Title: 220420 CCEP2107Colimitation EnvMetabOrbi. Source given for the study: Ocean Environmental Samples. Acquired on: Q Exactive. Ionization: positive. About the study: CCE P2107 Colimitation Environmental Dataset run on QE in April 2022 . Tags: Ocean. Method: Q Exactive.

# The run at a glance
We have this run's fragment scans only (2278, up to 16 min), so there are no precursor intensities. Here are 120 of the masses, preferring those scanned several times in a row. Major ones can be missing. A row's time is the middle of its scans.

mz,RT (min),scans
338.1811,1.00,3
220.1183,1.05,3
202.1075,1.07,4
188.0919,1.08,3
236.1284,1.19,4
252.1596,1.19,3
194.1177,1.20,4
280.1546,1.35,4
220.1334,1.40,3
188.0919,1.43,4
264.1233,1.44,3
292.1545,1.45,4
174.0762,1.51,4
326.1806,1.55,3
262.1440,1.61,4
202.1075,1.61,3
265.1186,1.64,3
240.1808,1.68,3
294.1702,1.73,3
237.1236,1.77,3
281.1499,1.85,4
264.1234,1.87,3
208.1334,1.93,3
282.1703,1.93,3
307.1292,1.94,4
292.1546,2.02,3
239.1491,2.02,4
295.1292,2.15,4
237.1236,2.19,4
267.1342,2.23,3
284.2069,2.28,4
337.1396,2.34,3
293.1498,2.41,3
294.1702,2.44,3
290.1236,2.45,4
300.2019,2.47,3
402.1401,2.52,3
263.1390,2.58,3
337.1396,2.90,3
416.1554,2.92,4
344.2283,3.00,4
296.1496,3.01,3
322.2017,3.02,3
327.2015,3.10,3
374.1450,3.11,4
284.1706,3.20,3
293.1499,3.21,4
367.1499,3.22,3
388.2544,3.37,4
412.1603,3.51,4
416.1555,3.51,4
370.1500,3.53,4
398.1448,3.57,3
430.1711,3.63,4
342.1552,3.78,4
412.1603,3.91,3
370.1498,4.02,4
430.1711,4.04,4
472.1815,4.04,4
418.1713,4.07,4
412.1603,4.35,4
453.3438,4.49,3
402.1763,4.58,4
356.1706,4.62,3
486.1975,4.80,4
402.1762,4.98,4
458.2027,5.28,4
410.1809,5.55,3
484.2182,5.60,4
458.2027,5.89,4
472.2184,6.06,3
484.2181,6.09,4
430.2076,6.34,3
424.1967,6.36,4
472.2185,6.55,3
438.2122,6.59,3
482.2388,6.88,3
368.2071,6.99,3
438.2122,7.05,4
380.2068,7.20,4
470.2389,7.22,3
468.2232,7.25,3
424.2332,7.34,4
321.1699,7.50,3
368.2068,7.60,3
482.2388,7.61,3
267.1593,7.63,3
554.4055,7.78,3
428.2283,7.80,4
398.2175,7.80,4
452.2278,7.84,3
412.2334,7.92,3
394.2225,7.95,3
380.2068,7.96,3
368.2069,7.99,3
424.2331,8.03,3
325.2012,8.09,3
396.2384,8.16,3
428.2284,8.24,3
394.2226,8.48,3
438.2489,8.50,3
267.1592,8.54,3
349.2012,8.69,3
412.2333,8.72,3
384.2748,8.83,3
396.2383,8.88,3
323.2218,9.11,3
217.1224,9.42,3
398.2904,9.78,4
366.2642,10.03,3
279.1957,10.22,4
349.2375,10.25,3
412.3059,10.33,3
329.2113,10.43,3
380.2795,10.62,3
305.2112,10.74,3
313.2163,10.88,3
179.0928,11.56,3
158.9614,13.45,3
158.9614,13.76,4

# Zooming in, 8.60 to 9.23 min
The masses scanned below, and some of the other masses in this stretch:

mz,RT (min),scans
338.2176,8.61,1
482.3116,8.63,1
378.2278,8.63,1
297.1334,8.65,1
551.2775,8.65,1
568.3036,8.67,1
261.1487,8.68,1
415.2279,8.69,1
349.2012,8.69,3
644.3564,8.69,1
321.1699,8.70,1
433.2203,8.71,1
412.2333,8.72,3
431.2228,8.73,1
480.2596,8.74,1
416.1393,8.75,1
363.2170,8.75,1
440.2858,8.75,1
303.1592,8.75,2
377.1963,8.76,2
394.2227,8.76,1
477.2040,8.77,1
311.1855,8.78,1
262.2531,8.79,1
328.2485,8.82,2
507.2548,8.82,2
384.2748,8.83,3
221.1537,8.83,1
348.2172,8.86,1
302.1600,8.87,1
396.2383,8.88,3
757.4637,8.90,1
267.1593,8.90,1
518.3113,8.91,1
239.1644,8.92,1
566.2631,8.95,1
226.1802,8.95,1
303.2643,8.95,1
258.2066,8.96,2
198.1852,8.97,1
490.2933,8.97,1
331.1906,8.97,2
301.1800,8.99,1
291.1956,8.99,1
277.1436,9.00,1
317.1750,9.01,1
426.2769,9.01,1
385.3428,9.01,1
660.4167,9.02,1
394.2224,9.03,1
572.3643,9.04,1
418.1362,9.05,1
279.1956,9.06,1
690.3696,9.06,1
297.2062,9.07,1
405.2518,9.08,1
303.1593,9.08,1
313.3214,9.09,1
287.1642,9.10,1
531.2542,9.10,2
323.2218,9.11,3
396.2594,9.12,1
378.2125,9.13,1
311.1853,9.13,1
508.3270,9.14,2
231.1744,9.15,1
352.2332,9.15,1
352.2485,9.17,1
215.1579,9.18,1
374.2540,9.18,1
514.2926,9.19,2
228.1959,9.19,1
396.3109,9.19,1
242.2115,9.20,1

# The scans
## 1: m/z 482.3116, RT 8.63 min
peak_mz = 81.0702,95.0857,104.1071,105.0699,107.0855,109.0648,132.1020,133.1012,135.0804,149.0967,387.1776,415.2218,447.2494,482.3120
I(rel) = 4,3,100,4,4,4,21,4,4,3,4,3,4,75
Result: Ion formula probably C26H44NO7+. Confidence 0.89.
Peak assignments: m/z 104.1071 C5H14NO+; m/z 132.1020 C6H14NO2+; m/z 135.0804 C9H11O+; m/z 482.3120 precursor

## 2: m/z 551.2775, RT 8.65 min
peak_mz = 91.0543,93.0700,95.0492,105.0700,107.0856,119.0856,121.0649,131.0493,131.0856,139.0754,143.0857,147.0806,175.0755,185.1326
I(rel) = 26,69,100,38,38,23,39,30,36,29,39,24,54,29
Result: Small ions: 143.0857 C11H11+, 139.0754 C8H11O2+, 131.0856 C10H11+, 121.0649 C8H9O+, 119.0856 C9H11+, 107.0856 C8H11+, 105.0700 C8H9+, 95.0492 C6H7O+, 93.0700 C7H9+, 91.0543 C7H7+. Ranked ion formulas (unconfirmed): C29H44O8P+ 0.34. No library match. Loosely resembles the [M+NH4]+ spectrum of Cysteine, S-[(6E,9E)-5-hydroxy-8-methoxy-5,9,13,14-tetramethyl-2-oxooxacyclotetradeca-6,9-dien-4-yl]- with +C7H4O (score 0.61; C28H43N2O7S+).

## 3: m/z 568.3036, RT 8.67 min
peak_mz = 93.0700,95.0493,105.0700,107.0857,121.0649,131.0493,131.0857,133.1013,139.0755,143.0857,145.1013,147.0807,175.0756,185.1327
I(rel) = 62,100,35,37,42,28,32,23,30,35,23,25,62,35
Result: Ranked ion formulas (unconfirmed): C29H47NO8P+ 0.52. Under C29H47NO8P+: peaks explained: 185.1327 C14H17+, 175.0756 C11H11O2+, 147.0807 C10H11O+, 145.1013 C11H13+, 143.0857 C11H11+, 139.0755 C8H11O2+, 133.1013 C10H13+, 131.0857 C10H11+, 131.0493 C9H7O+, 121.0649 C8H9O+, 107.0857 C8H11+, 105.0700 C8H9+, 95.0493 C6H7O+, 93.0700 C7H9+. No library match.

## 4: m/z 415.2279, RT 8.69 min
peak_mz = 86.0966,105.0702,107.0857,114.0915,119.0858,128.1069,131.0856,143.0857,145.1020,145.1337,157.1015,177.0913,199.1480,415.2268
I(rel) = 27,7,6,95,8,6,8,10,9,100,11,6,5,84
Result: Small ions: 157.1015 C12H13+, 145.1337 C7H17N2O+, 143.0857 C11H11+, 131.0856 C10H11+, 128.1069 C7H14NO+, 119.0858 C9H11+, 114.0915 C6H12NO+, 107.0857 C8H11+, 105.0702 C8H9+, 86.0966 C5H12N+. No formula scored well. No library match.

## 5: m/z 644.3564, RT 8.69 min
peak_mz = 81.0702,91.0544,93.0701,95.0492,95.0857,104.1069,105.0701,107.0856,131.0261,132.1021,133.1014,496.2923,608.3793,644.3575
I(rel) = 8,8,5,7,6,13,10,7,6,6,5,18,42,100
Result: Mass differences fit HCl to 608.3793. Small ions: 133.1014 C10H13+, 132.1021 C6H14NO2+, 107.0856 C8H11+, 105.0701 C8H9+, 104.1069 C5H14NO+, 95.0857 C7H11+, 95.0492 C6H7O+, 93.0701 C7H9+, 91.0544 C7H7+, 81.0702 C6H9+. No formula scored well. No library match.

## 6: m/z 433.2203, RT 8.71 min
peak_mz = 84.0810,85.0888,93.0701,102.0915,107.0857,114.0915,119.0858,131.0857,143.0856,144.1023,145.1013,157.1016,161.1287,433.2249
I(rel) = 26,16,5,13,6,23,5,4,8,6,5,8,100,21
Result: Small ions: 161.1287 C7H17N2O2+, 157.1016 C12H13+, 144.1023 C7H14NO2+, 143.0856 C11H11+, 119.0858 C9H11+, 114.0915 C6H12NO+, 107.0857 C8H11+, 102.0915 C5H12NO+, 84.0810 C5H10N+. No formula scored well. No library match.

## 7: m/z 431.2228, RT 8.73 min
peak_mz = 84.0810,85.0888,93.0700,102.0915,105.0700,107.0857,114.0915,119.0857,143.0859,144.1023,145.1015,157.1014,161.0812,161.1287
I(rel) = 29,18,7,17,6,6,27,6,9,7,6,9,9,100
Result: Small ions: 161.1287 C7H17N2O2+, 161.0812 C7H13O4+, 157.1014 C12H13+, 145.1015 C11H13+, 144.1023 C7H14NO2+, 143.0859 C11H11+, 119.0857 C9H11+, 114.0915 C6H12NO+, 107.0857 C8H11+, 105.0700 C8H9+, 102.0915 C5H12NO+, 93.0700 C7H9+, 84.0810 C5H10N+. No formula scored well. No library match.

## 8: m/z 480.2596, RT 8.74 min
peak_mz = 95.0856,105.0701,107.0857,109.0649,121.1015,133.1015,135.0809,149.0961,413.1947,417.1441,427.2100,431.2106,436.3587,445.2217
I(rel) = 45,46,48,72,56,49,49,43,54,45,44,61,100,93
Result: Likely formula C25H34O8 ([M+NH4]+, ion C25H38NO8+). Confidence 0.96.
Peak assignments: m/z 95.0856 C7H11+; m/z 105.0701 C8H9+; m/z 107.0857 C8H11+; m/z 109.0649 C7H9O+; m/z 121.1015 C9H13+; m/z 133.1015 C10H13+; m/z 135.0809 C9H11O+; m/z 149.0961 C10H13O+; m/z 445.2217 C25H33O7+ (H2O + NH3 lost)

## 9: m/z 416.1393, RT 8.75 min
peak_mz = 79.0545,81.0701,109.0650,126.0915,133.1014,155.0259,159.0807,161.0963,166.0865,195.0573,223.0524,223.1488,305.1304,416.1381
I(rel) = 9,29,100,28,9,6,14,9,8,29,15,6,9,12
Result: Ion formula probably C20H28Cl2NO4+. Confidence 0.62.
Peak assignments: m/z 79.0545 C6H7+; m/z 81.0701 C6H9+; m/z 109.0650 C7H9O+; m/z 126.0915 C7H12NO+; m/z 133.1014 C10H13+; m/z 155.0259 C8H8ClO+; m/z 159.0807 C11H11O+; m/z 161.0963 C11H13O+; m/z 166.0865 C9H12NO2+; m/z 195.0573 C11H12ClO+; m/z 223.0524 C12H12ClO2+; m/z 223.1488 C17H19+; m/z 305.1304 C18H22ClO2+; m/z 416.1381 precursor

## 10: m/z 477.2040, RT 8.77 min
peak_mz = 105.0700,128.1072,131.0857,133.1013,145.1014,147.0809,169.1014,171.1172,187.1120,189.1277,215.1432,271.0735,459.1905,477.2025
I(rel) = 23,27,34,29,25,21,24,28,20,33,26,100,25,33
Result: Small ions: 171.1172 C13H15+, 169.1014 C13H13+, 145.1014 C11H13+, 133.1013 C10H13+, 131.0857 C10H11+, 128.1072 C7H14NO+, 105.0700 C8H9+. No formula scored well. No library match.

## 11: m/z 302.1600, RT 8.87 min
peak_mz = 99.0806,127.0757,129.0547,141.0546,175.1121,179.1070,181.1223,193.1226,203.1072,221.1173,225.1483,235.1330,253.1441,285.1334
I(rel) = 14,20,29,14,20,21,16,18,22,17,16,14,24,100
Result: Likely formula C14H20O6 ([M+NH4]+, ion C14H24NO6+). This scan alone may not settle the call. Confidence 0.92.
Peak assignments: m/z 99.0806 C6H11O+; m/z 127.0757 C7H11O2+; m/z 129.0547 C6H9O3+; m/z 141.0546 C7H9O3+; m/z 175.1121 C12H15O+; m/z 179.1070 C11H15O2+; m/z 181.1223 C11H17O2+; m/z 193.1226 C12H17O2+; m/z 203.1072 C13H15O2+; m/z 221.1173 C13H17O3+; m/z 225.1483 C13H21O3+ (CH3NO3 lost); m/z 285.1334 C14H21O6+ (NH3 lost)

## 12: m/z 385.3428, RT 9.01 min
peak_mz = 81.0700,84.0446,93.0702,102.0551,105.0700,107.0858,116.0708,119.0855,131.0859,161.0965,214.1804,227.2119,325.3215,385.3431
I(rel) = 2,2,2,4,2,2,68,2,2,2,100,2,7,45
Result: Likely formula C22H44N2O3 ([M+H]+, ion C22H45N2O3+). Confidence 0.98. Likely class: Organonitrogen compounds.
Peak assignments: m/z 116.0708 C5H10NO2+; m/z 214.1804 C12H24NO2+; m/z 325.3215 C20H41N2O+ (C2H4O2 lost); m/z 385.3431 precursor

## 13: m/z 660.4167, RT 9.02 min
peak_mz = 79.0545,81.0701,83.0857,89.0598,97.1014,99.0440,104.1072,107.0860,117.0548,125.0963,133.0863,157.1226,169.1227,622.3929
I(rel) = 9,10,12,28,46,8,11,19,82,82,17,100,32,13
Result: Likely formula C30H58O14 ([M+NH4]+, ion C30H62NO14+). Confidence 0.98.
Peak assignments: m/z 79.0545 C6H7+; m/z 81.0701 C6H9+; m/z 83.0857 C6H11+; m/z 89.0598 C4H9O2+; m/z 97.1014 C7H13+; m/z 99.0440 C5H7O2+; m/z 107.0860 C8H11+; m/z 117.0548 C5H9O3+; m/z 125.0963 C8H13O+; m/z 133.0863 C6H13O3+; m/z 157.1226 C9H17O2+; m/z 169.1227 C10H17O2+

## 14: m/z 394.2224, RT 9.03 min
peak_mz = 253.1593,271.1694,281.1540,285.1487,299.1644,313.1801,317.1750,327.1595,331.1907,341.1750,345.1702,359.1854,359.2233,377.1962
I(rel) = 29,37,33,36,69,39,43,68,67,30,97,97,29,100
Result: Likely formula C21H28O6 ([M+NH4]+, ion C21H32NO6+). Confidence 0.97.
Peak assignments: m/z 253.1593 C18H21O+; m/z 271.1694 C18H23O2+; m/z 281.1540 C19H21O2+; m/z 285.1487 C18H21O3+; m/z 299.1644 C19H23O3+; m/z 313.1801 C20H25O3+; m/z 317.1750 C19H25O4+ (C2H7NO2 lost); m/z 327.1595 C20H23O4+; m/z 331.1907 C20H27O4+ (CH5NO2 lost); m/z 341.1750 C21H25O4+ (2 H2O + NH3 lost); m/z 345.1702 C20H25O5+; m/z 359.1854 C21H27O5+ (H2O + NH3 lost); m/z 377.1962 C21H29O6+ (NH3 lost)

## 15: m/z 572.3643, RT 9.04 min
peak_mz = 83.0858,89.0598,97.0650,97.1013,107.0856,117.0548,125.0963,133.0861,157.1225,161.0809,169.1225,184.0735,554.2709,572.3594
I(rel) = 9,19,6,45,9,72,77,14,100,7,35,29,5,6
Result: Likely formula C26H50O12 ([M+NH4]+, ion C26H54NO12+). Confidence 0.99.
Peak assignments: m/z 83.0858 C6H11+; m/z 89.0598 C4H9O2+; m/z 97.0650 C6H9O+; m/z 97.1013 C7H13+; m/z 107.0856 C8H11+; m/z 117.0548 C5H9O3+; m/z 125.0963 C8H13O+; m/z 133.0861 C6H13O3+; m/z 157.1225 C9H17O2+; m/z 161.0809 C7H13O4+; m/z 169.1225 C10H17O2+; m/z 572.3594 precursor

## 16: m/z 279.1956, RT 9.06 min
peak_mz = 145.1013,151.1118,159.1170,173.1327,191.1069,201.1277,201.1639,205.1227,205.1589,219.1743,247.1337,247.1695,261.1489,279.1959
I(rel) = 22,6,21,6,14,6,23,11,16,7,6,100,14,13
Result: Composition C17H27O3+; not identified further. Confidence 1.00.
Peak assignments: m/z 145.1013 C11H13+; m/z 151.1118 C10H15O+; m/z 159.1170 C12H15+; m/z 173.1327 C13H17+; m/z 191.1069 C12H15O2+ (C5H12O lost); m/z 201.1277 C14H17O+; m/z 201.1639 C15H21+ (C2H6O3 lost); m/z 205.1227 C13H17O2+ (C4H10O lost); m/z 205.1589 C14H21O+ (C3H6O2 lost); m/z 219.1743 C15H23O+ (C2H4O2 lost); m/z 247.1695 C16H23O2+ (CH4O lost); m/z 279.1959 precursor

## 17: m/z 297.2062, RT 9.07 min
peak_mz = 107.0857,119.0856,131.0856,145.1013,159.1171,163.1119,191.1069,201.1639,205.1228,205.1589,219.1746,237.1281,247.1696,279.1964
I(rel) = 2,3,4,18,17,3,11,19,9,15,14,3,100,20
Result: Composition C17H29O4+; not identified further. Confidence 1.00.
Peak assignments: m/z 145.1013 C11H13+; m/z 159.1171 C12H15+; m/z 201.1639 C15H21+; m/z 205.1589 C14H21O+ (C3H8O3 lost); m/z 219.1746 C15H23O+ (C2H6O3 lost); m/z 247.1696 C16H23O2+; m/z 279.1964 C17H27O3+ (H2O lost)

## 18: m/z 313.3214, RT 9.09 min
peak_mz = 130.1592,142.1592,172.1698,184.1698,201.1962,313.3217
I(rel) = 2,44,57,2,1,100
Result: Likely formula C19H40N2O ([M+H]+, ion C19H41N2O+). Confidence 1.00.
Peak assignments: m/z 142.1592 C9H20N+; m/z 172.1698 C10H22NO+; m/z 313.3217 precursor
Possible structures for C19H40N2O [M+H]+ (probability): CCCCCCCCNCCC(=O)NCCCCCCCC (in silico), p=0.10; none of these, p=0.90

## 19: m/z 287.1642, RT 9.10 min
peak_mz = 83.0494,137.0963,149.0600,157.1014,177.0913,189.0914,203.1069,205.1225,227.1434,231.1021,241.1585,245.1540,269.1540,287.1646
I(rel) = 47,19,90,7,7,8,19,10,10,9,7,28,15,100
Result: Composition C18H23O3+; not identified further. Possibly formed in the source. Confidence 1.00.
Peak assignments: m/z 83.0494 C5H7O+; m/z 137.0963 C9H13O+; m/z 149.0600 C9H9O2+; m/z 157.1014 C12H13+; m/z 177.0913 C11H13O2+; m/z 189.0914 C12H13O2+ (C6H10O lost); m/z 203.1069 C13H15O2+ (C5H8O lost); m/z 205.1225 C13H17O2+ (C5H6O lost); m/z 227.1434 C16H19O+ (C2H4O2 lost); m/z 231.1021 C14H15O3+ (C4H8 lost); m/z 241.1585 C17H21O+ (CH2O2 lost); m/z 245.1540 C16H21O2+ (C2H2O lost); m/z 269.1540 C18H21O2+ (H2O lost); m/z 287.1646 precursor

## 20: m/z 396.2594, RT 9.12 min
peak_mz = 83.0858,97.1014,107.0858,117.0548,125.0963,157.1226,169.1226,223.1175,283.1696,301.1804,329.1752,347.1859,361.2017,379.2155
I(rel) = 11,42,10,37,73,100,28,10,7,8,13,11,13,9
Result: Likely formula C18H34O8 ([M+NH4]+, ion C18H38NO8+). Confidence 0.97.
Peak assignments: m/z 83.0858 C6H11+; m/z 97.1014 C7H13+; m/z 107.0858 C8H11+; m/z 117.0548 C5H9O3+; m/z 125.0963 C8H13O+; m/z 157.1226 C9H17O2+; m/z 169.1226 C10H17O2+; m/z 223.1175 C9H19O6+

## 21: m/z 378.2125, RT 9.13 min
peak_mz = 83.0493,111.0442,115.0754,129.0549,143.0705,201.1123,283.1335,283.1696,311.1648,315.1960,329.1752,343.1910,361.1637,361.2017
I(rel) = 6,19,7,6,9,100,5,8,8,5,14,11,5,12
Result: Likely formula C17H28O8 ([M+NH4]+, ion C17H32NO8+). Confidence 0.98.
Peak assignments: m/z 83.0493 C5H7O+; m/z 111.0442 C6H7O2+; m/z 115.0754 C6H11O2+; m/z 129.0549 C6H9O3+; m/z 143.0705 C7H11O3+; m/z 201.1123 C10H17O4+

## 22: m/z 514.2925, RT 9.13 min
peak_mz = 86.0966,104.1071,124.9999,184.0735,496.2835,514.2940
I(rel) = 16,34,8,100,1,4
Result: Fragments are those of a lysophosphatidylcholine. Mass fits LPC 18:5, C26H44NO7P, as [M+H]+. The chain is known only by its carbons and double bonds.
Peak assignments: m/z 86.0966 C5H12N+; m/z 104.1071 C5H14NO+; m/z 124.9999 C2H6O4P+; m/z 184.0735 C5H15NO4P+; m/z 514.2940 precursor

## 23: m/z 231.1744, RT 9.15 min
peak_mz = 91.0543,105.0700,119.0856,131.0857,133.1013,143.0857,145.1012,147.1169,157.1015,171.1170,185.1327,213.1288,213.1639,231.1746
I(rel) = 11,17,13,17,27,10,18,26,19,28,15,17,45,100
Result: Composition C16H23O+; not identified further. Confidence 1.00.
Peak assignments: m/z 91.0543 C7H7+; m/z 105.0700 C8H9+; m/z 119.0856 C9H11+; m/z 131.0857 C10H11+; m/z 133.1013 C10H13+ (C6H10O lost); m/z 143.0857 C11H11+ (C5H12O lost); m/z 145.1012 C11H13+ (C5H10O lost); m/z 147.1169 C11H15+ (C5H8O lost); m/z 157.1015 C12H13+ (C4H10O lost); m/z 171.1170 C13H15+ (C3H8O lost); m/z 185.1327 C14H17+ (C2H6O lost); m/z 213.1639 C16H21+ (H2O lost); m/z 231.1746 precursor

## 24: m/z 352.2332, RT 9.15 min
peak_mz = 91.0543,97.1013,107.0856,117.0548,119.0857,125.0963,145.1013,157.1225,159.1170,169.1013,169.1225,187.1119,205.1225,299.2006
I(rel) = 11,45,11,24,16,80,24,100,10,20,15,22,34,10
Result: Likely formula C16H30O7 ([M+NH4]+, ion C16H34NO7+). Confidence 0.95.
Peak assignments: m/z 91.0543 C7H7+; m/z 97.1013 C7H13+; m/z 107.0856 C8H11+; m/z 117.0548 C5H9O3+; m/z 119.0857 C9H11+; m/z 125.0963 C8H13O+; m/z 145.1013 C11H13+; m/z 157.1225 C9H17O2+; m/z 159.1170 C12H15+; m/z 169.1013 C13H13+; m/z 169.1225 C10H17O2+; m/z 187.1119 C13H15O+; m/z 205.1225 C13H17O2+

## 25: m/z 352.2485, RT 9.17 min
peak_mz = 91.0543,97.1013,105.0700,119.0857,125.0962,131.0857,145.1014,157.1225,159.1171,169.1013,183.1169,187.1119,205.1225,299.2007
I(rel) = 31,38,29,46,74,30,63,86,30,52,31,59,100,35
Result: Likely formula C20H30O4 ([M+NH4]+, ion C20H34NO4+). Confidence 0.96.
Peak assignments: m/z 91.0543 C7H7+; m/z 97.1013 C7H13+; m/z 105.0700 C8H9+; m/z 119.0857 C9H11+; m/z 125.0962 C8H13O+; m/z 131.0857 C10H11+; m/z 145.1014 C11H13+; m/z 157.1225 C9H17O2+; m/z 159.1171 C12H15+; m/z 169.1013 C13H13+; m/z 183.1169 C14H15+; m/z 187.1119 C13H15O+; m/z 205.1225 C13H17O2+; m/z 299.2007 C20H27O2+ (2 H2O + NH3 lost)

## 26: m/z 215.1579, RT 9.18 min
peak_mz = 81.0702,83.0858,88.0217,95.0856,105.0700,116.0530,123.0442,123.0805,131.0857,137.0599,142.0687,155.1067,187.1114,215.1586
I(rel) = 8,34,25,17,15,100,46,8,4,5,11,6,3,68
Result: Likely formula C11H22N2S ([M+H]+, ion C11H23N2S+). Confidence 0.97.
Peak assignments: m/z 81.0702 C6H9+; m/z 83.0858 C6H11+; m/z 88.0217 C3H6NS+; m/z 95.0856 C7H11+; m/z 105.0700 C8H9+; m/z 116.0530 C5H10NS+ (C6H13N lost); m/z 142.0687 C7H12NS+ (C4H11N lost); m/z 215.1586 precursor

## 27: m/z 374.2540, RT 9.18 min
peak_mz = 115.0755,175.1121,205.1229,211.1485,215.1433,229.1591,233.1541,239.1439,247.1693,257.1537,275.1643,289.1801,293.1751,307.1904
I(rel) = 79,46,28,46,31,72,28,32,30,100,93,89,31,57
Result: Likely formula C19H32O6 ([M+NH4]+, ion C19H36NO6+). Confidence 0.97.
Peak assignments: m/z 115.0755 C6H11O2+; m/z 175.1121 C12H15O+; m/z 205.1229 C13H17O2+; m/z 211.1485 C16H19+; m/z 229.1591 C16H21O+; m/z 247.1693 C16H23O2+; m/z 257.1537 C17H21O2+; m/z 275.1643 C17H23O3+; m/z 289.1801 C18H25O3+; m/z 293.1751 C17H25O4+; m/z 307.1904 C18H27O4+

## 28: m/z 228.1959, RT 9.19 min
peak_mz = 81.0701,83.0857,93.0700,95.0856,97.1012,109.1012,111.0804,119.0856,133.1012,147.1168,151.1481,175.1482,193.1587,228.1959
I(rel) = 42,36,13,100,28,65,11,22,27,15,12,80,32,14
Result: Composition C13H26NO2+; not identified further. Confidence 1.00.
Peak assignments: m/z 81.0701 C6H9+; m/z 83.0857 C6H11+; m/z 93.0700 C7H9+; m/z 95.0856 C7H11+; m/z 97.1012 C7H13+; m/z 109.1012 C8H13+; m/z 111.0804 C7H11O+; m/z 119.0856 C9H11+; m/z 133.1012 C10H13+; m/z 147.1168 C11H15+; m/z 151.1481 C11H19+ (C2H7NO2 lost); m/z 175.1482 C13H19+ (2 H2O + NH3 lost); m/z 193.1587 C13H21O+ (H2O + NH3 lost); m/z 228.1959 precursor

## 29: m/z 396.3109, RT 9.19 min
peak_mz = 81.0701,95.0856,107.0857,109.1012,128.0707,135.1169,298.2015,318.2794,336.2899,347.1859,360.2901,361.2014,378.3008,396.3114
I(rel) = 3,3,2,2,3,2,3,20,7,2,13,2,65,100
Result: Composition C23H42NO4+; not identified further. Confidence 1.00.
Peak assignments: m/z 81.0701 C6H9+; m/z 95.0856 C7H11+; m/z 128.0707 C6H10NO2+; m/z 298.2015 C16H28NO4+ (C7H14 lost); m/z 318.2794 C21H36NO+ (C2H6O3 lost); m/z 336.2899 C21H38NO2+ (C2H4O2 lost); m/z 360.2901 C23H38NO2+ (2 H2O lost); m/z 378.3008 C23H40NO3+ (H2O lost); m/z 396.3114 precursor

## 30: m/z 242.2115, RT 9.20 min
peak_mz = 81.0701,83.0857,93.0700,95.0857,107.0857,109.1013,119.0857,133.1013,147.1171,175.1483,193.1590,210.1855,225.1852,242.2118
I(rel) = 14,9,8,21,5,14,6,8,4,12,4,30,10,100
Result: Composition C14H28NO2+; not identified further. Confidence 1.00.
Peak assignments: m/z 81.0701 C6H9+; m/z 83.0857 C6H11+; m/z 93.0700 C7H9+; m/z 95.0857 C7H11+; m/z 107.0857 C8H11+; m/z 109.1013 C8H13+; m/z 119.0857 C9H11+; m/z 133.1013 C10H13+; m/z 147.1171 C11H15+; m/z 175.1483 C13H19+; m/z 193.1590 C13H21O+; m/z 210.1855 C13H24NO+ (CH4O lost); m/z 225.1852 C14H25O2+ (NH3 lost); m/z 242.2118 precursor

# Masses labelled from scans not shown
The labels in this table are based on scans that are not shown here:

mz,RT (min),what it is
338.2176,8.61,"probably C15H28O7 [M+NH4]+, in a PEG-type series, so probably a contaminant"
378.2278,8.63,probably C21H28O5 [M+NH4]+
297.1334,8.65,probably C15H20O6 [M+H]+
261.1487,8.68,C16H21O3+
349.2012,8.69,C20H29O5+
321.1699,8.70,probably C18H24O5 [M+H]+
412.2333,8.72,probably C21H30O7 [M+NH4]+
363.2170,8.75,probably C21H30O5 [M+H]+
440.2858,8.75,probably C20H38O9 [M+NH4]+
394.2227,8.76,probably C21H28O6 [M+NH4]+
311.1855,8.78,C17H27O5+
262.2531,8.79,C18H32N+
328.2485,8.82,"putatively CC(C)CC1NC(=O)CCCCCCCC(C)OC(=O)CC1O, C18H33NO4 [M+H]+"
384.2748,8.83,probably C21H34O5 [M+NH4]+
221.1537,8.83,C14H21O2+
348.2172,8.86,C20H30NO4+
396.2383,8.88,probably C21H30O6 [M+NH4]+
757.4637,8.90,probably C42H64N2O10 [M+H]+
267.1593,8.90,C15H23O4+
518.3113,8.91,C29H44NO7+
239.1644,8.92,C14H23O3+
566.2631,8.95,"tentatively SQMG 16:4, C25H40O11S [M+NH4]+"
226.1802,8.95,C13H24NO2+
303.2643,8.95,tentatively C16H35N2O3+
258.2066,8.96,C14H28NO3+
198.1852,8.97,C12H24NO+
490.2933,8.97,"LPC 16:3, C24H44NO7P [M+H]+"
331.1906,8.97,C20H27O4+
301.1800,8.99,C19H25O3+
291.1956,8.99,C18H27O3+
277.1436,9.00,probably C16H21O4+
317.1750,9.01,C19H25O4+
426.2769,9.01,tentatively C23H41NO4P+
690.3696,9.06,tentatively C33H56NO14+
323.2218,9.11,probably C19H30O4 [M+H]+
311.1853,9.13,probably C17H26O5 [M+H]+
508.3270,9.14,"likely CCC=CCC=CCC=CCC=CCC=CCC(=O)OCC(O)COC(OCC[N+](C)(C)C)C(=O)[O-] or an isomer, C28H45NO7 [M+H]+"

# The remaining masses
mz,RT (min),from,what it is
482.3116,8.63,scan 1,tentatively C26H44NO7+
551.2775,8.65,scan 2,unknown
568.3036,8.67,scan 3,unknown
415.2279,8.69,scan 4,unknown
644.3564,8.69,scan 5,unknown
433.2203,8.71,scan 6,unknown
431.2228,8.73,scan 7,unknown
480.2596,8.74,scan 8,probably C25H34O8 [M+NH4]+
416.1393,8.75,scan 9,tentatively C20H28Cl2NO4+
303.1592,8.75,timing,probably [M+H-H2O]+ of the molecule that gives 321.1699 (C18H24O5)
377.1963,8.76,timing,probably [M+H-H2O]+ of the molecule that gives 412.2333 (C21H30O7)
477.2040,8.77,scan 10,unknown
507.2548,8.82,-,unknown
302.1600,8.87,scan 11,probably C14H20O6 [M+NH4]+
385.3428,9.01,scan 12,probably C22H44N2O3 [M+H]+
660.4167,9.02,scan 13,probably C30H58O14 [M+NH4]+
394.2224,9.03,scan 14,probably C21H28O6 [M+NH4]+
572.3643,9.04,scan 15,probably C26H50O12 [M+NH4]+
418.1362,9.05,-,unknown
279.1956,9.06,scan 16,C17H27O3+
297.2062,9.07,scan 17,C17H29O4+
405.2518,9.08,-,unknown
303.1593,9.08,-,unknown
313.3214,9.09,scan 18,probably C19H40N2O [M+H]+
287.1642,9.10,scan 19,C18H23O3+
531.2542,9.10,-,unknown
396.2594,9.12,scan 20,probably C18H34O8 [M+NH4]+
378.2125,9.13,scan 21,probably C17H28O8 [M+NH4]+
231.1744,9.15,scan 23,C16H23O+
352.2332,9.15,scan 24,probably C16H30O7 [M+NH4]+
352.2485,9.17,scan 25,probably C20H30O4 [M+NH4]+
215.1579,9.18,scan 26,probably C11H22N2S [M+H]+
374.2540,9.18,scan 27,probably C19H32O6 [M+NH4]+
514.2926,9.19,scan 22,"LPC 18:5, C26H44NO7P [M+H]+"
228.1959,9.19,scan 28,C13H26NO2+
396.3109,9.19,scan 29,C23H42NO4+
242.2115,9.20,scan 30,C14H28NO2+

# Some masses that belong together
- At 8.70 min, 2 masses probably come from one molecule, C18H24O5: 321.1699 [M+H]+ and 303.1592 [M+H-H2O]+.
- At 8.72 min, 2 masses probably come from one molecule, C21H30O7: 412.2333 [M+NH4]+ and 377.1963 [M+H-H2O]+.